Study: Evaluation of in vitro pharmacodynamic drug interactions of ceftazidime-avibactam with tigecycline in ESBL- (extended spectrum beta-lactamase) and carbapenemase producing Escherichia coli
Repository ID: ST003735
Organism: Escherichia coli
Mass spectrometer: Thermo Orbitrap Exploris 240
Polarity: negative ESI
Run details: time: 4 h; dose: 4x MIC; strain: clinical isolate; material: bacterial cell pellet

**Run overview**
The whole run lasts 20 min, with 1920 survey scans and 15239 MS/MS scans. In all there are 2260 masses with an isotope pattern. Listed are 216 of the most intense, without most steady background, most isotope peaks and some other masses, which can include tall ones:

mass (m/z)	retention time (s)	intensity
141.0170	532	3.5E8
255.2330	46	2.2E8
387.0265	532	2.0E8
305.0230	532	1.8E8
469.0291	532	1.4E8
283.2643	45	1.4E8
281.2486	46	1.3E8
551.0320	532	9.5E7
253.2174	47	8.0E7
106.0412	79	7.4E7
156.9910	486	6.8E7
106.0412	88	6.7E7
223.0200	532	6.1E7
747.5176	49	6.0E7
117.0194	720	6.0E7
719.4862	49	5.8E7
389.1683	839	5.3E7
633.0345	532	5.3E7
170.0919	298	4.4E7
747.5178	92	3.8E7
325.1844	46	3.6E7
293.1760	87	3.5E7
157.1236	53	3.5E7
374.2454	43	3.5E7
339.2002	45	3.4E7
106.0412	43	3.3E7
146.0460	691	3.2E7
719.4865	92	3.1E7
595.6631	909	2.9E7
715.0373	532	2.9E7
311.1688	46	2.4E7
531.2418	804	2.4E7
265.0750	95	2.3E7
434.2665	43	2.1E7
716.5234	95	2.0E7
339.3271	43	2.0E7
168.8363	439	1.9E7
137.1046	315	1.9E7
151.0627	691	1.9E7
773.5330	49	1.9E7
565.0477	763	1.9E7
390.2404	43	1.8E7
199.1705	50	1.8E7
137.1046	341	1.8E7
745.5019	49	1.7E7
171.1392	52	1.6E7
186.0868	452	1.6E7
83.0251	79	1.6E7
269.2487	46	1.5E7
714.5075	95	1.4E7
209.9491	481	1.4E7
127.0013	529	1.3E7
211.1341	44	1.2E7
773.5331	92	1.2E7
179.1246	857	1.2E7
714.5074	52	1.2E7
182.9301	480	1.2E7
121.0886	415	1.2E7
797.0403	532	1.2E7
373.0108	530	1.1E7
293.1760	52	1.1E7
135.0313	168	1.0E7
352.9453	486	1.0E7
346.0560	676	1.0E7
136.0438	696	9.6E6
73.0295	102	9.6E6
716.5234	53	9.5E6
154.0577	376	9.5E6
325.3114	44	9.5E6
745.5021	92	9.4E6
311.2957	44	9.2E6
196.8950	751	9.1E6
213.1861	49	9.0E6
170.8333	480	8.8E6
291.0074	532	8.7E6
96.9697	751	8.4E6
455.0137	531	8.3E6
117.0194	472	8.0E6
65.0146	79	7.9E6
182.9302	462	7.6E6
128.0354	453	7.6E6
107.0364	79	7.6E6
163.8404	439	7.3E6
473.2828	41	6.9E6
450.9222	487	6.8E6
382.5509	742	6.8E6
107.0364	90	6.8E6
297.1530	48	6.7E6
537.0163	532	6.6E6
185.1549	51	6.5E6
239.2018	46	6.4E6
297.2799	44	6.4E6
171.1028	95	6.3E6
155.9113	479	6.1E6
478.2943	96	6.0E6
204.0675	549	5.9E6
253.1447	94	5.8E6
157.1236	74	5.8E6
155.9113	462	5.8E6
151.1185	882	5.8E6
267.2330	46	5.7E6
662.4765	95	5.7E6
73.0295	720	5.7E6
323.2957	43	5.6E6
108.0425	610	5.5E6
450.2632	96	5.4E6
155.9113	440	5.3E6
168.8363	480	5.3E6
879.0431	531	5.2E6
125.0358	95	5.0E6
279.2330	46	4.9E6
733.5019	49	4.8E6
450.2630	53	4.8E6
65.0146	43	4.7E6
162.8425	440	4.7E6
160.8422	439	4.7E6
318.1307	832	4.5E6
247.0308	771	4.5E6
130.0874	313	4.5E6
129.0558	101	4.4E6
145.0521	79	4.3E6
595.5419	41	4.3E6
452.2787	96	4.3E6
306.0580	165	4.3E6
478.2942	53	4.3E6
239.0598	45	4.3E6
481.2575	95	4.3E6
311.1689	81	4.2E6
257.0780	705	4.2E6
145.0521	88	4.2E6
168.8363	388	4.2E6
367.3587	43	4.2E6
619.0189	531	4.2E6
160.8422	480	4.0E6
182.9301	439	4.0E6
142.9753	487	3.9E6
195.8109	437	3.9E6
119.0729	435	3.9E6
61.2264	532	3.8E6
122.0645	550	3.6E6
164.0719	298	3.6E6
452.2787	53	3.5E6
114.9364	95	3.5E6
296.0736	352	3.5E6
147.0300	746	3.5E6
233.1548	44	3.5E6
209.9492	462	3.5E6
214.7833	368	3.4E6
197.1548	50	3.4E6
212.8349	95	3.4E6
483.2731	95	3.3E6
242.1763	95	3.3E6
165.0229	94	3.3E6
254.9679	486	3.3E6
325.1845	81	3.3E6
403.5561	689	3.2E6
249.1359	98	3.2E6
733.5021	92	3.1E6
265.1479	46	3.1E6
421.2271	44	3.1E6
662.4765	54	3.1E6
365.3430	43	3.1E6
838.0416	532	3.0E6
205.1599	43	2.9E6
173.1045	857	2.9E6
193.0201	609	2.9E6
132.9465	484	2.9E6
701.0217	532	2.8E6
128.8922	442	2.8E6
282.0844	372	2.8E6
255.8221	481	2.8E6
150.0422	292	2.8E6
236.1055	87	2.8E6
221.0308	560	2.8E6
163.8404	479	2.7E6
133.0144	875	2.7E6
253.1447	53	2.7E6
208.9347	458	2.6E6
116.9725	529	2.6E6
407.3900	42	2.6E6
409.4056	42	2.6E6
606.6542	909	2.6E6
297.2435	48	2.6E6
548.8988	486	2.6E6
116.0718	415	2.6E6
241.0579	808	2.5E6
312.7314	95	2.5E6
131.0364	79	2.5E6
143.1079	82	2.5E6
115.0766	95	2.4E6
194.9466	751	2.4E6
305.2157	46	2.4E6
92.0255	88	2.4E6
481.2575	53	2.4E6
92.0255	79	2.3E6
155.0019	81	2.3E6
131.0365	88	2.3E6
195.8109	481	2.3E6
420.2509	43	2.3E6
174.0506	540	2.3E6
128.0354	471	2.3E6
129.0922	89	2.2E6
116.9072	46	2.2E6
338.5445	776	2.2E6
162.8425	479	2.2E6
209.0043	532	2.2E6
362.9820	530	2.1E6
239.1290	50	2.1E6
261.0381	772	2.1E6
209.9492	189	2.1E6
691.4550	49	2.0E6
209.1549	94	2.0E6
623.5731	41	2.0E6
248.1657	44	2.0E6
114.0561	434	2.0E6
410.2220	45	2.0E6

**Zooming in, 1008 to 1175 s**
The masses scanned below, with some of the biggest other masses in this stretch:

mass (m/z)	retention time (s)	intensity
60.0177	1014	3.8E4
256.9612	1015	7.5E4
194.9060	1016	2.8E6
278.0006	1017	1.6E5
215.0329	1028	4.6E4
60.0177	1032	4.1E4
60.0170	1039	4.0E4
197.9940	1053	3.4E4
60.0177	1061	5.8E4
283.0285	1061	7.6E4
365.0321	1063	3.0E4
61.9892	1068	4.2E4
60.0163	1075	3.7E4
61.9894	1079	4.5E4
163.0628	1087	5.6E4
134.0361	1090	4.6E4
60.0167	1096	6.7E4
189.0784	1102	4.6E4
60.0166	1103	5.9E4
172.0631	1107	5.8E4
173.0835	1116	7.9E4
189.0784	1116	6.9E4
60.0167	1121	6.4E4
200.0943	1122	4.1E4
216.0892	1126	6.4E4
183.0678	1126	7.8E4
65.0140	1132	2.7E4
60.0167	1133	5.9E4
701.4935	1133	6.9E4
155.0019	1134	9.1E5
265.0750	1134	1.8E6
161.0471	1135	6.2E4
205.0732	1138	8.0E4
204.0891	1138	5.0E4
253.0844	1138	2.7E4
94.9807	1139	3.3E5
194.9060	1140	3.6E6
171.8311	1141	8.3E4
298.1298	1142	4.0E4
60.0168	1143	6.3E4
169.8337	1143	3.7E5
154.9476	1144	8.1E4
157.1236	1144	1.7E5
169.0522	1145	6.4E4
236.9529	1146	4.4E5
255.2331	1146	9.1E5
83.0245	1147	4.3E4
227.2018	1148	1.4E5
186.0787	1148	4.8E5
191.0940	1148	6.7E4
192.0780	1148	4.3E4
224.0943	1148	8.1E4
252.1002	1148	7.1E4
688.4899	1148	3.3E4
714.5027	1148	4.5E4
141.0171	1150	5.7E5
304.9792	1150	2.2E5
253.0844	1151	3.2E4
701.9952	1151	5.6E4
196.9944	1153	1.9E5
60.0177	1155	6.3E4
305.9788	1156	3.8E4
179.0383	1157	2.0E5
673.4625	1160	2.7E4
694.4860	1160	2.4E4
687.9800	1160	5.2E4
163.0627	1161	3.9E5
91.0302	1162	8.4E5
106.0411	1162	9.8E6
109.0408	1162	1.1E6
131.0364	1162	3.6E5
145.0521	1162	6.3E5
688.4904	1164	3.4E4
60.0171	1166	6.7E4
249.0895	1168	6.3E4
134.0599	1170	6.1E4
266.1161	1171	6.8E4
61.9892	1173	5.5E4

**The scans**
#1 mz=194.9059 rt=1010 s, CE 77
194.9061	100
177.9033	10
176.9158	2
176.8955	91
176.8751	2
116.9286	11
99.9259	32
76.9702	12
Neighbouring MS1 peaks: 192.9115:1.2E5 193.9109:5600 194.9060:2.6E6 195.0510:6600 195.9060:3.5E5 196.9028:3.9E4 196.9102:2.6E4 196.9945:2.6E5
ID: Likely inorganic or metal-containing ion.

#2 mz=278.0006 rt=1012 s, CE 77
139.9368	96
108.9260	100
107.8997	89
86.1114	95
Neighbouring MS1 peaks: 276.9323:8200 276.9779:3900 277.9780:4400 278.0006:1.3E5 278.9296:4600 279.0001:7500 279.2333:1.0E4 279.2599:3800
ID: Likely inorganic or metal-containing ion.

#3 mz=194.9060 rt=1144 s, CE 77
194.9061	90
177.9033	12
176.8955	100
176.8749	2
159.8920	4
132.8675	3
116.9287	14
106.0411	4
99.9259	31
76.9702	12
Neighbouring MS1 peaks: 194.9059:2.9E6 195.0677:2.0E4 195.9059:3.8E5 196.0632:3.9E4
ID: Likely inorganic or metal-containing ion.

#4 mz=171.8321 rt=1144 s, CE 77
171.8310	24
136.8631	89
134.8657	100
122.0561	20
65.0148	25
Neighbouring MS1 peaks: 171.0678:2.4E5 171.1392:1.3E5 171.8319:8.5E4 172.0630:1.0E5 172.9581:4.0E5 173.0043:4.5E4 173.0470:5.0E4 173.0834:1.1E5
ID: Likely inorganic or metal-containing ion. A better scan would help confirm this. The spectrum may be mixed.

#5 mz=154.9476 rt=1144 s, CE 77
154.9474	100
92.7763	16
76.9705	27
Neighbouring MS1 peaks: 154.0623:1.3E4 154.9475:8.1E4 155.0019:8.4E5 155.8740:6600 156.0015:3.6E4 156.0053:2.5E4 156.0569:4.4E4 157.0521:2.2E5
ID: Tentative composition C2H3O4S2-. This ion alone may not settle the call. The spectrum may be mixed.
Peaks:
154.9474: C2H3O4S2- (precursor)
76.9705: CHO2S- (CH2O2S lost)

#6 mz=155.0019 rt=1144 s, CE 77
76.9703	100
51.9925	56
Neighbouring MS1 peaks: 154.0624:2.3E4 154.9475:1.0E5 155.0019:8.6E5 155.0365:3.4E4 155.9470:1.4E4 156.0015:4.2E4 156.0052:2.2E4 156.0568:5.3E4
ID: Composition C3H7O5S-; not identified further. A better scan would help confirm this.
Peaks:
76.9703: CHO2S- (C2H6O3 lost)
Ranked candidates for C3H8O5S [M-H]-:
0.09 methyl 2,2-dihydroxyethanesulfonate, COS(=O)(=O)CC(O)O
0.03 LLQ, O=S(=O)(O)CC(O)CO
0.88 none of these

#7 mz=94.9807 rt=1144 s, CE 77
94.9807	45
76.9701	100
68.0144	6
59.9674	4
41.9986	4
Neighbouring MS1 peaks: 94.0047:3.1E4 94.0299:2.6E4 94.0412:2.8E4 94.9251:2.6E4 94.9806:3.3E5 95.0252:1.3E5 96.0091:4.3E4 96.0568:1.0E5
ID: CH3O3S-; most likely CH4O3S as [M-H]-. No structure assigned. A better scan would help confirm this.
Peaks:
94.9807: CH3O3S- (precursor)
76.9701: CHO2S- (H2O lost)
Ranked candidates for CH4O3S [M-H]-:
0.29 Methanesulfonic acid, CS(=O)(=O)O
0.04 C=S(=O)(O)O
0.67 none of these

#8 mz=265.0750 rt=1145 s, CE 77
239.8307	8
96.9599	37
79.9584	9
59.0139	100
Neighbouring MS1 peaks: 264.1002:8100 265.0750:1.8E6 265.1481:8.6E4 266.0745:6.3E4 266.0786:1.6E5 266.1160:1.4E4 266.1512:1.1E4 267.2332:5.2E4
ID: Composition C10H17O6S-; not identified further. A better scan would help confirm this.
Peaks:
96.9599: HO4S-
59.0139: C2H3O2-

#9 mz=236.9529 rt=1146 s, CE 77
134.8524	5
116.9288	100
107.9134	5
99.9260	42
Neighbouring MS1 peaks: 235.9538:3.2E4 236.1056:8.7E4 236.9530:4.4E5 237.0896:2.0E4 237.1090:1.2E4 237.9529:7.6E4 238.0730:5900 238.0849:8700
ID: Likely inorganic or metal-containing ion. A better scan would help confirm this.

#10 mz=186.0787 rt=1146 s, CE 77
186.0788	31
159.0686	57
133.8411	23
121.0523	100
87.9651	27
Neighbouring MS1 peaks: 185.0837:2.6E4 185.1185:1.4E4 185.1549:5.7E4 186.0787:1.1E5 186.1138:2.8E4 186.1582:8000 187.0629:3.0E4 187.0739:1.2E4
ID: C9H8N5-; most likely C9H9N5 as [M-H]-. No structure assigned. A better scan would help confirm this.
Peaks:
186.0788: C9H8N5- (precursor)
159.0686: C8H7N4- (HCN lost)
121.0523: C5H5N4- (C4H3N lost)

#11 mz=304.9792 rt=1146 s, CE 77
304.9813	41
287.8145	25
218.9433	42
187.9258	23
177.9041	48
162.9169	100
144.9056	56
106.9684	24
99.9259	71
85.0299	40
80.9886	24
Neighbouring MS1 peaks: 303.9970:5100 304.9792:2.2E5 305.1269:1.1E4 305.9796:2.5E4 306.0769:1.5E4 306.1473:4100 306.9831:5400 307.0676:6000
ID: Likely inorganic or metal-containing ion.

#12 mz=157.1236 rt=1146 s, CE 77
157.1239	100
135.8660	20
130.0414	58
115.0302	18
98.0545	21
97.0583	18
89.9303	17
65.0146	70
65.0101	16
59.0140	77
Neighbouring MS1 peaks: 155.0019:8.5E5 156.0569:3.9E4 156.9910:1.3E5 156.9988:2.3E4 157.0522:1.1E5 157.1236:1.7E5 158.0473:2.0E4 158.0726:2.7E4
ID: Composition C9H17O2-; not identified further. A better scan would help confirm this. The spectrum may be mixed.

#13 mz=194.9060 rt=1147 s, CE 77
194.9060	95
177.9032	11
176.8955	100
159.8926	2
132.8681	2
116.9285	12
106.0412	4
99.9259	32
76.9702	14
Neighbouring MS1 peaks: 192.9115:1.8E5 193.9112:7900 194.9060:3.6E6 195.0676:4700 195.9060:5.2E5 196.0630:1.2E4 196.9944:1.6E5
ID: Likely inorganic or metal-containing ion.

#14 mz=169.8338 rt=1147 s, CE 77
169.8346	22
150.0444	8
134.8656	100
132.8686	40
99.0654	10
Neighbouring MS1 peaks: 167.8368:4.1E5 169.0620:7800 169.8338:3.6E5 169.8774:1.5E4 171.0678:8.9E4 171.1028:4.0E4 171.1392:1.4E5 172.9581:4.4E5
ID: Likely inorganic or metal-containing ion.

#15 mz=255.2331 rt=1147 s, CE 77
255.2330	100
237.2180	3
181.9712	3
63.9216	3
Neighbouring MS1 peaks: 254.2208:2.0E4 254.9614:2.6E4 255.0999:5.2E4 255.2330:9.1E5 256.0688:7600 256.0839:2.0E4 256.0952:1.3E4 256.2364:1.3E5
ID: Tentative composition C16H31O2-.

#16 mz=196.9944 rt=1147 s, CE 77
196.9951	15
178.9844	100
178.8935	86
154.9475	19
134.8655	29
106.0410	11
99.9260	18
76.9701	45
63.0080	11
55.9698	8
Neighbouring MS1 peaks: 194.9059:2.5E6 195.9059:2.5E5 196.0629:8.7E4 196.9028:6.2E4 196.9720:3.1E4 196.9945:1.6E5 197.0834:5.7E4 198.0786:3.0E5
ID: Likely inorganic or metal-containing ion. The spectrum may be mixed.

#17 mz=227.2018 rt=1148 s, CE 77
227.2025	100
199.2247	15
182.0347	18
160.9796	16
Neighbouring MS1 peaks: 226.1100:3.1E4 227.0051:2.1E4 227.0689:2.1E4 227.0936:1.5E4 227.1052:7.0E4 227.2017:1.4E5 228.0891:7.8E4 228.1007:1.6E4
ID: Composition C14H27O2-; not identified further. The spectrum may be mixed.

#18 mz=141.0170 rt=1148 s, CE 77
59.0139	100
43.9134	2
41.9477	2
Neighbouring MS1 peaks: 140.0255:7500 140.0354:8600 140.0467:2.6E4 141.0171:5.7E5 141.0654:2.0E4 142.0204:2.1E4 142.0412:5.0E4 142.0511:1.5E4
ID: Tentative composition C4H6NaO4-. This ion alone may not settle the call.
Peaks:
59.0139: C2H3O2- (C2H3NaO2 lost)

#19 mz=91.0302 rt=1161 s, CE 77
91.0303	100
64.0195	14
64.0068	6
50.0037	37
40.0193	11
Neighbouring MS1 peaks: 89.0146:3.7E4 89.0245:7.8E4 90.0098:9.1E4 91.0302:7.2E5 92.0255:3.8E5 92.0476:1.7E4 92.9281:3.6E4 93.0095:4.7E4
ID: Composition C5H3N2-; not identified further.
Peaks:
91.0303: C5H3N2- (precursor)
64.0195: C4H2N- (HCN lost)
64.0068: C3N2-•
50.0037: C3N- (C2H3N lost)

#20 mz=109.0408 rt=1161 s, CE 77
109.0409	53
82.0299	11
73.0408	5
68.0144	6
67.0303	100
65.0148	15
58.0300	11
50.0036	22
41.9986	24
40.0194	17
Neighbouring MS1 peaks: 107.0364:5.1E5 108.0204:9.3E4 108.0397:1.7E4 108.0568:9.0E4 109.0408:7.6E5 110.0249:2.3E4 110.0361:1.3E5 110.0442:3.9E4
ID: C5H5N2O-; most likely C5H6N2O as [M-H]-. No structure assigned.
Peaks:
109.0409: C5H5N2O- (precursor)
82.0299: C4H4NO- (HCN lost)
68.0144: C3H2NO- (C2H3N lost)
67.0303: C3H3N2- (C2H2O lost)
65.0148: C3HN2- (C2H4O lost)
50.0036: C3N- (C2H5NO lost)
41.9986: CNO- (C4H5N lost)
40.0194: C2H2N- (C3H3NO lost)
Ranked candidates for C5H6N2O [M-H]-:
0.30 N-[(Z)-2-cyanoethenyl]acetamide, CC(=O)NC=CC#N
0.08 N-(1-cyanoethenyl)acetamide, C=C(C#N)NC(C)=O
0.62 none of these

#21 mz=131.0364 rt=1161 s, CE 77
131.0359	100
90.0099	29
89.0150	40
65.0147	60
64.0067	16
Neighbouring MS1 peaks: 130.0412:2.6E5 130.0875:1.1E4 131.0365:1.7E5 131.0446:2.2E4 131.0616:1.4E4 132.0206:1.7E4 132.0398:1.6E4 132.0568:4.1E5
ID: Composition C6H3N4-; not identified further.
Peaks:
131.0359: C6H3N4- (precursor)
90.0099: C4N3- (C2H3N lost)
65.0147: C3HN2- (C3H2N2 lost)
64.0067: C3N2-•

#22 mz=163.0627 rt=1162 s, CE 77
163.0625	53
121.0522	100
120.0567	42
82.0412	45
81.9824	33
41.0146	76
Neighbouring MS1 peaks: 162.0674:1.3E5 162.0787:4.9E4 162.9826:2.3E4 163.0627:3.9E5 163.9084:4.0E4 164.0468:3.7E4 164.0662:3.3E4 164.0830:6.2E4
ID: C7H7N4O-; most likely C7H8N4O as [M-H]-. No structure assigned.
Peaks:
163.0625: C7H7N4O- (precursor)
121.0522: C5H5N4- (C2H2O lost)
120.0567: C6H6N3- (HNCO lost)
82.0412: C3H4N3- (C4H3NO lost)
Ranked candidates for C7H8N4O [M-H]-:
0.06 4-amino-1-methyl-7H-pyrazolo[5,4-b]pyridin-6-one, Cn1ncc2c(N)cc(=O)[nH]c21
0.04 2,5-dimethyl-1H-[1,2,4]triazolo[1,5-a]pyrimidin-7-one, Cc1cc(=O)n2[nH]c(C)nc2n1
0.03 N-(4-cyano-1-methylpyrazol-5-yl)acetamide, CC(=O)Nc1c(C#N)cnn1C
0.87 none of these

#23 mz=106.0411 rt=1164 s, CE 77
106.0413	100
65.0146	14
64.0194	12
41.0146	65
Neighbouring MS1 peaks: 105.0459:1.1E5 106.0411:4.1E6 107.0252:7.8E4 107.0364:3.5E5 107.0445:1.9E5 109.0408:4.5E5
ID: C5H4N3-; most likely C5H5N3 as [M-H]-. No structure assigned.
Peaks:
106.0413: C5H4N3- (precursor)
65.0146: C3HN2- (C2H3N lost)
64.0194: C4H2N- (CH2N2 lost)

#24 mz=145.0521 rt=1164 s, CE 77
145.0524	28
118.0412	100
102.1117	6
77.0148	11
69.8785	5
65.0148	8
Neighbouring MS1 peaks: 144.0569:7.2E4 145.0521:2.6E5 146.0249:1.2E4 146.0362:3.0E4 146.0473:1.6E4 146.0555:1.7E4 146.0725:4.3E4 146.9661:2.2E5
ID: C7H5N4-; most likely C7H6N4 as [M-H]-. No structure assigned.
Peaks:
145.0524: C7H5N4- (precursor)
118.0412: C6H4N3- (HCN lost)
77.0148: C4HN2- (C3H4N2 lost)
65.0148: C3HN2- (C4H4N2 lost)

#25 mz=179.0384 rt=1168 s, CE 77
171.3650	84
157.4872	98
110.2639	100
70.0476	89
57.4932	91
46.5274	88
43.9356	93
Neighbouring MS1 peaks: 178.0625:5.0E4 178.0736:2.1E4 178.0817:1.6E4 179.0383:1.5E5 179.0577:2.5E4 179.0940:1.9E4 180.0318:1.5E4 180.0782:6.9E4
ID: Tentative composition C6H11O4S-. A better scan would help confirm this. Some main peaks are unassigned, so the spectrum may be mixed.

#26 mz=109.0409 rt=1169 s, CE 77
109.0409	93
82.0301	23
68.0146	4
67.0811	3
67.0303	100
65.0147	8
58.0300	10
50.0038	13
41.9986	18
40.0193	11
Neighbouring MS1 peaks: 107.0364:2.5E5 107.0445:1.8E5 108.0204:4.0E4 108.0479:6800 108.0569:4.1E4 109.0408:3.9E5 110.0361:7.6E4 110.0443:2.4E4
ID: C5H5N2O-; most likely C5H6N2O as [M-H]-. No structure assigned.
Peaks:
109.0409: C5H5N2O- (precursor)
82.0301: C4H4NO- (HCN lost)
68.0146: C3H2NO- (C2H3N lost)
67.0303: C3H3N2- (C2H2O lost)
65.0147: C3HN2- (C2H4O lost)
50.0038: C3N- (C2H5NO lost)
41.9986: CNO- (C4H5N lost)
40.0193: C2H2N- (C3H3NO lost)
Ranked candidates for C5H6N2O [M-H]-:
0.30 N-[(Z)-2-cyanoethenyl]acetamide, CC(=O)NC=CC#N
0.08 N-(1-cyanoethenyl)acetamide, C=C(C#N)NC(C)=O
0.62 none of these

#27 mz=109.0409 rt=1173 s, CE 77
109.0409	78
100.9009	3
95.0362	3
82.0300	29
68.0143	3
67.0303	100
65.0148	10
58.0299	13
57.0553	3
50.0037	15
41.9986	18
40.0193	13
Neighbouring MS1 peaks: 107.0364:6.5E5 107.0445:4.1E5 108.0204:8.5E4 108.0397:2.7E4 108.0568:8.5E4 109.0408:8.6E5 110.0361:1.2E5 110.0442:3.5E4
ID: C5H5N2O-; most likely C5H6N2O as [M-H]-. No structure assigned.
Peaks:
109.0409: C5H5N2O- (precursor)
82.0300: C4H4NO- (HCN lost)
67.0303: C3H3N2- (C2H2O lost)
65.0148: C3HN2- (C2H4O lost)
50.0037: C3N- (C2H5NO lost)
41.9986: CNO- (C4H5N lost)
40.0193: C2H2N- (C3H3NO lost)
Ranked candidates for C5H6N2O [M-H]-:
0.30 N-[(Z)-2-cyanoethenyl]acetamide, CC(=O)NC=CC#N
0.08 N-(1-cyanoethenyl)acetamide, C=C(C#N)NC(C)=O
0.62 none of these

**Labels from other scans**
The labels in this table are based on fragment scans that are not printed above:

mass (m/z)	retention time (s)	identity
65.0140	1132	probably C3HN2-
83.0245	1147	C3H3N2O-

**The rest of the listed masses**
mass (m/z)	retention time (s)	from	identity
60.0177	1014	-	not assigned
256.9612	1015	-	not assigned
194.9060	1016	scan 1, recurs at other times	probably an inorganic or metal-containing ion (perhaps background, or a peak's tail)
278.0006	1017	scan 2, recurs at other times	probably an inorganic or metal-containing ion (perhaps background, or a peak's tail)
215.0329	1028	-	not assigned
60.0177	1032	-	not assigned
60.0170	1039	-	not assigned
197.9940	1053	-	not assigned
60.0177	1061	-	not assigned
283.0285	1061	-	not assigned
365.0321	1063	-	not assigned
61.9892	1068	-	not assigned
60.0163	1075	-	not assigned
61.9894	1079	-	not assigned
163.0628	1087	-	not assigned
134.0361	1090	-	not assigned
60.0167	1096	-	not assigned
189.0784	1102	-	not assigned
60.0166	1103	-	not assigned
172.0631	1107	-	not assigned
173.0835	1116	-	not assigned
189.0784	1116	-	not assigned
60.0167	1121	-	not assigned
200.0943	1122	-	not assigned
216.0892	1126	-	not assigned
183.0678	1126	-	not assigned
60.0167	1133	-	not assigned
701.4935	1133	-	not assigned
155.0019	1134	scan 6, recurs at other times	probably C3H7O5S- (perhaps background, or a peak's tail)
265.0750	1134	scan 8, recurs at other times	probably C10H17O6S- (perhaps background, or a peak's tail)
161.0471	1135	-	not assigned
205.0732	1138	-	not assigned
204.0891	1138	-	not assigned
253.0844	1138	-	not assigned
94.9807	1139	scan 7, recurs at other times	probably CH4O3S [M-H]- (perhaps background, or a peak's tail)
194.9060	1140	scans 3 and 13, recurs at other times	probably an inorganic or metal-containing ion (perhaps background, or a peak's tail)
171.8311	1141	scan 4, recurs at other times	probably an inorganic or metal-containing ion (perhaps background, or a peak's tail)
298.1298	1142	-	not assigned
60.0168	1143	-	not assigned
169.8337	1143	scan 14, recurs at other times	probably an inorganic or metal-containing ion (perhaps background, or a peak's tail)
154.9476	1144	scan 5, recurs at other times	tentatively C2H3O4S2- (the spectrum may be mixed) (perhaps background, or a peak's tail)
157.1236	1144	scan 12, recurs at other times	probably C9H17O2- (the spectrum may be mixed) (perhaps background, or a peak's tail)
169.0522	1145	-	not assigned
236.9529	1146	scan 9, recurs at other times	probably an inorganic or metal-containing ion (perhaps background, or a peak's tail)
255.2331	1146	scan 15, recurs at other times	tentatively C16H31O2- (perhaps background, or a peak's tail)
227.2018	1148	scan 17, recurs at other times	probably C14H27O2- (the spectrum may be mixed) (perhaps background, or a peak's tail)
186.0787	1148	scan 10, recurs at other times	probably C9H9N5 [M-H]- (perhaps background, or a peak's tail)
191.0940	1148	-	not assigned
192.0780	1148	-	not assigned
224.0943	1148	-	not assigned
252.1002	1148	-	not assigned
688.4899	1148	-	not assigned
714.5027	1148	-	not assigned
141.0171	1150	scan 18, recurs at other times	tentatively C4H6NaO4- (perhaps background, or a peak's tail)
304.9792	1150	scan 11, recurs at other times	probably an inorganic or metal-containing ion (perhaps background, or a peak's tail)
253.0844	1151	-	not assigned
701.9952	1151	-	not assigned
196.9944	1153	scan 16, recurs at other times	probably an inorganic or metal-containing ion (perhaps background, or a peak's tail)
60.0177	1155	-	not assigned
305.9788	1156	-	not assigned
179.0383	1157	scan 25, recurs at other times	tentatively C6H11O4S- (the spectrum may be mixed) (perhaps background, or a peak's tail)
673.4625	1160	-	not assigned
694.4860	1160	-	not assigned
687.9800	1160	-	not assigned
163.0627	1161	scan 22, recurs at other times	probably C7H8N4O [M-H]- (perhaps background, or a peak's tail)
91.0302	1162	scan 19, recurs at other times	C5H3N2- (perhaps background, or a peak's tail)
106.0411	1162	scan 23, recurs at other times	probably C5H5N3 [M-H]- (perhaps background, or a peak's tail)
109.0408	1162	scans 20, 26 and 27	probably C5H6N2O [M-H]-
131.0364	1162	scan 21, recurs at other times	C6H3N4- (perhaps background, or a peak's tail)
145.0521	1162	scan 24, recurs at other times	probably C7H6N4 [M-H]- (perhaps background, or a peak's tail)
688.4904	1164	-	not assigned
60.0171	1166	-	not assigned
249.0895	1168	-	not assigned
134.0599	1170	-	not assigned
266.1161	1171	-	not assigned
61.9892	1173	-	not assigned